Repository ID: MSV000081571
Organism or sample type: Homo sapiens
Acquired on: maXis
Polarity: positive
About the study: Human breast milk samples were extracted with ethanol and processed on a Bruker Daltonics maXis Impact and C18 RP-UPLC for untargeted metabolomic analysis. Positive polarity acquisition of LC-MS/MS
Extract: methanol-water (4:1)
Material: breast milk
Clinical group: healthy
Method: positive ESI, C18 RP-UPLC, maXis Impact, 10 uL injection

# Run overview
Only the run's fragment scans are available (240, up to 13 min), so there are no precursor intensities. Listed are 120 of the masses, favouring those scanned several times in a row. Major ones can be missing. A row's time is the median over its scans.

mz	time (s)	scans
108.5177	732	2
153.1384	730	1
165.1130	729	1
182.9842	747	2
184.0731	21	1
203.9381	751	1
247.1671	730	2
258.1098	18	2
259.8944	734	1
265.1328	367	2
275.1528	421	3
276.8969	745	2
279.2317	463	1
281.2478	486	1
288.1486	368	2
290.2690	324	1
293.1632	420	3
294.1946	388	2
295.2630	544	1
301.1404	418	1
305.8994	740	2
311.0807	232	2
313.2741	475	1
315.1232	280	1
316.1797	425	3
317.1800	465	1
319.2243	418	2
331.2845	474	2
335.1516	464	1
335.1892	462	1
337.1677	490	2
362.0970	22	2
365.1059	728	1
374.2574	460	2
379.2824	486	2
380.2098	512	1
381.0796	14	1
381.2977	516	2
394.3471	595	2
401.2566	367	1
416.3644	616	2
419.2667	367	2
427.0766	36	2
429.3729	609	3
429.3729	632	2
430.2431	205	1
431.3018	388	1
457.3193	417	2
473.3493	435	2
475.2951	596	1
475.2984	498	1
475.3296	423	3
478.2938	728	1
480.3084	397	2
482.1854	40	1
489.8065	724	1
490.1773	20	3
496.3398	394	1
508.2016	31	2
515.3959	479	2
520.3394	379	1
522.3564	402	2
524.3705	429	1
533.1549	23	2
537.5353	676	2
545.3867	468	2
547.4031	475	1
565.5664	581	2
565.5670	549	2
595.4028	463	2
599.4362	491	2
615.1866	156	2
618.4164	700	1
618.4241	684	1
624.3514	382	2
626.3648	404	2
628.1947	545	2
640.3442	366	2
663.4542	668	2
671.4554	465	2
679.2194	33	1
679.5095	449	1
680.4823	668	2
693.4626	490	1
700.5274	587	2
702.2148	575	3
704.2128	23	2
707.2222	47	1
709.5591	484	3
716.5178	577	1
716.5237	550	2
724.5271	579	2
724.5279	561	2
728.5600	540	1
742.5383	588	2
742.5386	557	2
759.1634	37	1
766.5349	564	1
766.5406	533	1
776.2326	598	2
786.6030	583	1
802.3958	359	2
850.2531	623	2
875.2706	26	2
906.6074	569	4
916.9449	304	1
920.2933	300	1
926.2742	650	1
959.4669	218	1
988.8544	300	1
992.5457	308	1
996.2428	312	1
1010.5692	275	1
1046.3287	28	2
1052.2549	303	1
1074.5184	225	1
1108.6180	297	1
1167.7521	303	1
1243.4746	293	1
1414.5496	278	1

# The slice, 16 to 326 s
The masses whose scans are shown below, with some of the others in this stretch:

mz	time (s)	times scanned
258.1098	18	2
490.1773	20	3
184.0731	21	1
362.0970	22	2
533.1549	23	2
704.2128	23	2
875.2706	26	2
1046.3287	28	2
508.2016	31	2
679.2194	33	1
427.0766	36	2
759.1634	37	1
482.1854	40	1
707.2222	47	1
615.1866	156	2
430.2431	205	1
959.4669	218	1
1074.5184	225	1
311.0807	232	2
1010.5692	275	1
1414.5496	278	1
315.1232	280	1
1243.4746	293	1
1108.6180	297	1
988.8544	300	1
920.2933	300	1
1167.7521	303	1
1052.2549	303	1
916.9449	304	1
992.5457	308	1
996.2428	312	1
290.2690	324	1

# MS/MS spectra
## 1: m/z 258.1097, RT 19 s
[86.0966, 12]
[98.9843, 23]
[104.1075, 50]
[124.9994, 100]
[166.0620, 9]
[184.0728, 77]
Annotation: C8H20NO6P, seen as [M+H]+. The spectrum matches Glycero-3-phosphocholine, C[N+](C)(C)CCOP(=O)([O-])OCC(O)CO (MSI level 2). Regioisomers cannot be ruled out by MS2. Compound class: Lipids and lipid-like molecules / Glycerophospholipids.
Fragment ions: 184.0728 C5H15NO4P+ phosphocholine head group | 166.0620 C5H13NO3P+ (*P(=O)([O-])OCC[N+](C)(C)C) | 124.9994 C2H6O4P+ (loss of C6H15NO2) | 104.1075 C5H14NO+ choline | 98.9843 H4O4P+ (loss of C8H17NO2) | 86.0966 C5H12N+ (loss of C3H9O6P)

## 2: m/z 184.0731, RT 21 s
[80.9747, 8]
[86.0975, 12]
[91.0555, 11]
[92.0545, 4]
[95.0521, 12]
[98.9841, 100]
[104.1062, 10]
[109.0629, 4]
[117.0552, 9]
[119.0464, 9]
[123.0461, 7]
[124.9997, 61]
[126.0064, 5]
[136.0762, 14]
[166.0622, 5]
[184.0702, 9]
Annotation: The ion is C5H15NO4P+. A better scan would help confirm this. (p = 0.97).
Fragment ions: 166.0622 C5H13NO3P+ (loss of H2O) | 124.9997 C2H6O4P+ (loss of C3H9N) | 104.1062 C5H14NO+ (loss of HPO3) | 98.9841 H4O4P+ (loss of C5H11N)

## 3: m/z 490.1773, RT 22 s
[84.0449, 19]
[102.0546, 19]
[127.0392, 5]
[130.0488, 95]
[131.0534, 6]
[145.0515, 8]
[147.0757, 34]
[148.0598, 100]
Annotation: Reads as magnesium adduct ion (MgC17H30N4O11+). (p = 0.56)

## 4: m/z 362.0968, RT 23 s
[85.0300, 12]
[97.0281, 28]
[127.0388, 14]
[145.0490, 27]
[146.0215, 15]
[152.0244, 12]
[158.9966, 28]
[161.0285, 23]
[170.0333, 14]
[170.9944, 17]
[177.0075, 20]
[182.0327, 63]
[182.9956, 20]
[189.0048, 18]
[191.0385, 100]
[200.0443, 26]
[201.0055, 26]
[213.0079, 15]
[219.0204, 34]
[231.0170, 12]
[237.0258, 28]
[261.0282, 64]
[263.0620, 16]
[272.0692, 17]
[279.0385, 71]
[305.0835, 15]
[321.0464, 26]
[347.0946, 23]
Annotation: Mass differences fit C6H10O5 to 200.0443, C6H12O6 to 182.0327. By mass alone: 127.0388 C6H7O3+. No confident formula. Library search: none.

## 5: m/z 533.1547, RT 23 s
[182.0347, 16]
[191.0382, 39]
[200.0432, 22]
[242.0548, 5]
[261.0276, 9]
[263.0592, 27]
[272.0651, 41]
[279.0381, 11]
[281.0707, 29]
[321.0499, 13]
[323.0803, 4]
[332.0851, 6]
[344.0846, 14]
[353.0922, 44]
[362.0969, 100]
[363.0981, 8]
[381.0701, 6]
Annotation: Mass differences fit C6H12O6 to 353.0922. Tentative formulas, best first: C20H29N4O11S+ 0.14. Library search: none.

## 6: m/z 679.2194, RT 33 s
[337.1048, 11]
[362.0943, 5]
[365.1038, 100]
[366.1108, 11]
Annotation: Tentative formulas, best first: C27H39N2O18+ 0.53. Assuming C27H39N2O18+: peaks explained: 366.1108 C24H16NO3+, 365.1038 C9H21N2O13+, 337.1048 C20H17O5+. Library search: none.

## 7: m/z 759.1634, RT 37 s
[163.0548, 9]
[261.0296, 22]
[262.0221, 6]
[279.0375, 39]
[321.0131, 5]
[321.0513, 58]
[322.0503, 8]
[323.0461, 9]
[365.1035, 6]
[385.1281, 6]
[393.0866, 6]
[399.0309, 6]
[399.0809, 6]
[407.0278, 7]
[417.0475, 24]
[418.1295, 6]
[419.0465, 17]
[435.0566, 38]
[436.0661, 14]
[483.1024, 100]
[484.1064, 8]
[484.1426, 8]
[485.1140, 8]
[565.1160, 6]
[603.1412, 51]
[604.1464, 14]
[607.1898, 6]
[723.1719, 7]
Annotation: Mass differences fit C12H20O10 to 435.0566. By mass alone: 163.0548 C13H7+. No confident formula. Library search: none.

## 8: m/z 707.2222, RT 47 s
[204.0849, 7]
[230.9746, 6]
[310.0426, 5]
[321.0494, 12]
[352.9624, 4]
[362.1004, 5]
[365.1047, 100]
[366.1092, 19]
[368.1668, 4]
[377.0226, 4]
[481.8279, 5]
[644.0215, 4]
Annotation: The ion is C24H44NaO22+. (p = 0.94).
Fragment ions: 365.1047 C12H22NaO11+ | 352.9624 C9H5O15+ | 230.9746 C5H4NaO9+

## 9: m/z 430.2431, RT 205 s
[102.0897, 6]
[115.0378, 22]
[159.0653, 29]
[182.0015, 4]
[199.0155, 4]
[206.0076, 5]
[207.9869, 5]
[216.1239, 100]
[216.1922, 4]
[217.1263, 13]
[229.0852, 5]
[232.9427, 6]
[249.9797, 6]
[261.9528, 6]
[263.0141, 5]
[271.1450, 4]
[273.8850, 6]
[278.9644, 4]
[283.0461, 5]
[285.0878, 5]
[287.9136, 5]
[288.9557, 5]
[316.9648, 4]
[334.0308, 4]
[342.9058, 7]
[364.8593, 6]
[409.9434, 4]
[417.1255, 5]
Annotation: Ion formula probably C21H36NO8+. A better scan would help confirm this.

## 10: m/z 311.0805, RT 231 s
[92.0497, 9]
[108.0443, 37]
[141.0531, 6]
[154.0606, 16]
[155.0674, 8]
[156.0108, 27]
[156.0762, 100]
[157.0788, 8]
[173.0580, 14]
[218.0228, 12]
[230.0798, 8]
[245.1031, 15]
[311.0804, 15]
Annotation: Likely Sulfadimethoxine, COc1cc(NS(=O)(=O)c2ccc(N)cc2)nc(OC)n1 (C12H14N4O4S, [M+H]+). (p = 0.78). Likely class: Benzene and substituted derivatives.
Ranked candidates for C12H14N4O4S [M+H]+: 78% Sulfadimethoxine, COc1cc(NS(=O)(=O)c2ccc(N)cc2)nc(OC)n1 | 9% sulphamoprine, COc1cc(OC)nc(NS(=O)(=O)c2ccc(N)cc2)n1 | 5% Sulfadoxine, COc1ncnc(NS(=O)(=O)c2ccc(N)cc2)c1OC | 8% none of these
Fragment ions: 311.0804 precursor | 245.1031 C12H13N4O2+ (loss of H2O2S) | 218.0228 C6H8N3O4S+ (*S(=O)(=O)Nc1cc(OC)nc(OC)n1) | 173.0580 C9H7N3O+• | 156.0762 C6H10N3O2+ (*Nc1cc(OC)nc(OC)n1) | 156.0108 C6H6NO2S+ (*S(=O)(=O)c1ccc(N)cc1) | 154.0606 C6H8N3O2+ (*Nc1cc(OC)nc(OC)n1) | 108.0443 C6H6NO+ | 92.0497 C6H6N+ (*c1ccc(N)cc1)

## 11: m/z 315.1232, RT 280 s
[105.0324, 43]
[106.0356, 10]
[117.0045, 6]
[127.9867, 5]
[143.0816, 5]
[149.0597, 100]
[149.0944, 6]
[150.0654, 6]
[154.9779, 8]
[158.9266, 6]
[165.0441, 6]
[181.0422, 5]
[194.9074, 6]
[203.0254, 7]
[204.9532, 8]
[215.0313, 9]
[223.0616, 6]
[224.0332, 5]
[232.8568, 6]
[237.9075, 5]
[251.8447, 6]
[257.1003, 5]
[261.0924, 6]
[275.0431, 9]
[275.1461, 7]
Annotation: Tentatively Diethylene glycol dibenzoate, O=C(OCCOCCOC(=O)c1ccccc1)c1ccccc1 (C18H18O5, [M+H]+). (p = 0.53).
Ranked candidates for C18H18O5 [M+H]+: 53% Diethylene glycol dibenzoate, O=C(OCCOCCOC(=O)c1ccccc1)c1ccccc1 | 47% none of these
Fragment ions: 149.0597 C9H9O2+ (loss of C9H10O3) | 105.0324 C7H5O+

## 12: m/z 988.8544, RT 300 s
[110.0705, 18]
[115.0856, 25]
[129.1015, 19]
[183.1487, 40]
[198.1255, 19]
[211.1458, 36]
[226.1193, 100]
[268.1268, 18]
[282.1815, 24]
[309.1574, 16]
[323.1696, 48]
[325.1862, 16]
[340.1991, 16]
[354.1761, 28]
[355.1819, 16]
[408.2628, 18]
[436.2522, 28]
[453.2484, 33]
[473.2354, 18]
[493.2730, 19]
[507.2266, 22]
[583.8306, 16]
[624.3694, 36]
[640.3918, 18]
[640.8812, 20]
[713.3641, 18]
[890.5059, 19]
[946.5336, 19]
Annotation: By mass alone: 115.0856 C5H11N2O+, 110.0705 C5H8N3+. Often a marker: 110.0705 (histidine immonium); isomers are possible. No confident formula. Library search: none.

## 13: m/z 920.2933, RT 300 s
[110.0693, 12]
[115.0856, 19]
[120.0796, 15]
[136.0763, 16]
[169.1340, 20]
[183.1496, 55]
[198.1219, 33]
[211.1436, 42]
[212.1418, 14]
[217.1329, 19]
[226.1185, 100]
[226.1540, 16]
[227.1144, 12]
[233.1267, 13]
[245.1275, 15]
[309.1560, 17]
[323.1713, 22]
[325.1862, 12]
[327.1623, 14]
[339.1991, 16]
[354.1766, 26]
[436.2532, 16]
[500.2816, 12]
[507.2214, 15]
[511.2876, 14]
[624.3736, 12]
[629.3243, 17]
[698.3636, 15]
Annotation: By mass alone: 169.1340 C9H17N2O+, 136.0763 C8H10NO+, 115.0856 C5H11N2O+. Often a marker: 136.0763 (tyrosine immonium); isomers are possible. No confident formula. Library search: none.

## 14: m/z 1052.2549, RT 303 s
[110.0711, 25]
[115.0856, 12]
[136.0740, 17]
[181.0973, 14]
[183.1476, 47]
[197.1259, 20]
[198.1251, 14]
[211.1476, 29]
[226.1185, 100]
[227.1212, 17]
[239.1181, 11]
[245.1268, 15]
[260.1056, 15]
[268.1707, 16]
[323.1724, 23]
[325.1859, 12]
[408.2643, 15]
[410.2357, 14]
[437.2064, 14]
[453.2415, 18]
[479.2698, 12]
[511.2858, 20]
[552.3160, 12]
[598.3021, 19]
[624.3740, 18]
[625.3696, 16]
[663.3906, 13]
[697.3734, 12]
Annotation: By mass alone: 115.0856 C5H11N2O+, 110.0711 C5H8N3+. Often a marker: 110.0711 (histidine immonium); isomers are possible. No confident formula. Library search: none.

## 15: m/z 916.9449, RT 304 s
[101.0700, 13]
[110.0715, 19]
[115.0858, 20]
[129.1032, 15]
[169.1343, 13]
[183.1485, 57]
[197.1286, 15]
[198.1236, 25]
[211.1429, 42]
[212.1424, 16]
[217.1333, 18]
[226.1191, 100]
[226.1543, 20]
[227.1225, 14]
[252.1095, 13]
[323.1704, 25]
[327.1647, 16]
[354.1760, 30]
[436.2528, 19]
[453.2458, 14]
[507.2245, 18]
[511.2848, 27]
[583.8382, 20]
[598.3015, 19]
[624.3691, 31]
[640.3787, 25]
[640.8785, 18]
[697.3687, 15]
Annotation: By mass alone: 115.0858 C5H11N2O+, 101.0700 C4H9N2O+. No confident formula. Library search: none.

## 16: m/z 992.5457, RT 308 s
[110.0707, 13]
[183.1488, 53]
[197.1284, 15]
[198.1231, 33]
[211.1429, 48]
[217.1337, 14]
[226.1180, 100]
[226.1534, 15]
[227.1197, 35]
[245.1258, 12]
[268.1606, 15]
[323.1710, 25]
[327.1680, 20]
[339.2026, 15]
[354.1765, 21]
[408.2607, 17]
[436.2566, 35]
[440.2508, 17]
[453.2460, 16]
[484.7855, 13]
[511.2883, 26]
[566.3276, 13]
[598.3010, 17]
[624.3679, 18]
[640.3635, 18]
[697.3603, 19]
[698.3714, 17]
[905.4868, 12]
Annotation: By mass alone: 110.0707 C5H8N3+. No confident formula. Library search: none.

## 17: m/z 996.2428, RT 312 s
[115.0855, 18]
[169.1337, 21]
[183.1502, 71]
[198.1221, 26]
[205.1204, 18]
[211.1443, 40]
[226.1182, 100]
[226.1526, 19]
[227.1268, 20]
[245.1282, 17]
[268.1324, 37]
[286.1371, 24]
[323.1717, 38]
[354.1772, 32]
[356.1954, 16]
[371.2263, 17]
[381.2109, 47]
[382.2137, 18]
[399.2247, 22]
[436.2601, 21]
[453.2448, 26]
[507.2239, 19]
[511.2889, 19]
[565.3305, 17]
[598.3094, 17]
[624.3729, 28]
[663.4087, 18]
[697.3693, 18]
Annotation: By mass alone: 169.1337 C9H17N2O+, 115.0855 C5H11N2O+. No confident formula. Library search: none.

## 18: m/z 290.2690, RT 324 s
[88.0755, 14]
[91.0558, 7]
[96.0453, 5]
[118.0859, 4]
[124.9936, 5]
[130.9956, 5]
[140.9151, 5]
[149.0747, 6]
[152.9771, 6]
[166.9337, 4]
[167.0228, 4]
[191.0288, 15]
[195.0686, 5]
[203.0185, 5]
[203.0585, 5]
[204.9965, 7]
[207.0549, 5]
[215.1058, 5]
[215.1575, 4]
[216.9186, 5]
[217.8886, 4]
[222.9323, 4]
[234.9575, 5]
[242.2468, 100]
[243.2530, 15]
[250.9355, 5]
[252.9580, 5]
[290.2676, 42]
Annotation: Ion formula probably C16H36NO3+. (p = 0.84).
Fragment ions: 290.2676 precursor | 242.2468 C15H32NO+ (loss of CH4O2) | 118.0859 C5H12NO2+ (loss of C11H24O) | 88.0755 C4H10NO+

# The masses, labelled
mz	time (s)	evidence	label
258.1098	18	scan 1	putatively Glycero-3-phosphocholine, C8H20NO6P [M+H]+
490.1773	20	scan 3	probably a magnesium adduct ion
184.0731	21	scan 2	probably C5H15NO4P+
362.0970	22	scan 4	not assigned
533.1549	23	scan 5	not assigned
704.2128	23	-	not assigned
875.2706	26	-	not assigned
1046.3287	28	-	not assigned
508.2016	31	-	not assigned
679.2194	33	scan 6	not assigned
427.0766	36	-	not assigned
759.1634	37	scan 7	not assigned
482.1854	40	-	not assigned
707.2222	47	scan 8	C24H44NaO22+
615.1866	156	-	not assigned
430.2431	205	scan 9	tentatively C21H36NO8+
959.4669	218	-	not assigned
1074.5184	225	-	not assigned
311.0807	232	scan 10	likely Sulfadimethoxine, C12H14N4O4S [M+H]+, often an added standard
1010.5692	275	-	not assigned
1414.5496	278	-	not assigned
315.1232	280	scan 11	tentatively Diethylene glycol dibenzoate, C18H18O5 [M+H]+, usually a lab contaminant
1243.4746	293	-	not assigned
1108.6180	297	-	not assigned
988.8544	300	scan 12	not assigned
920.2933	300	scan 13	not assigned
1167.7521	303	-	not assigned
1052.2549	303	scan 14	not assigned
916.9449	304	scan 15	not assigned
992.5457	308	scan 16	not assigned
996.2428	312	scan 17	not assigned
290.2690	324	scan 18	tentatively C16H36NO3+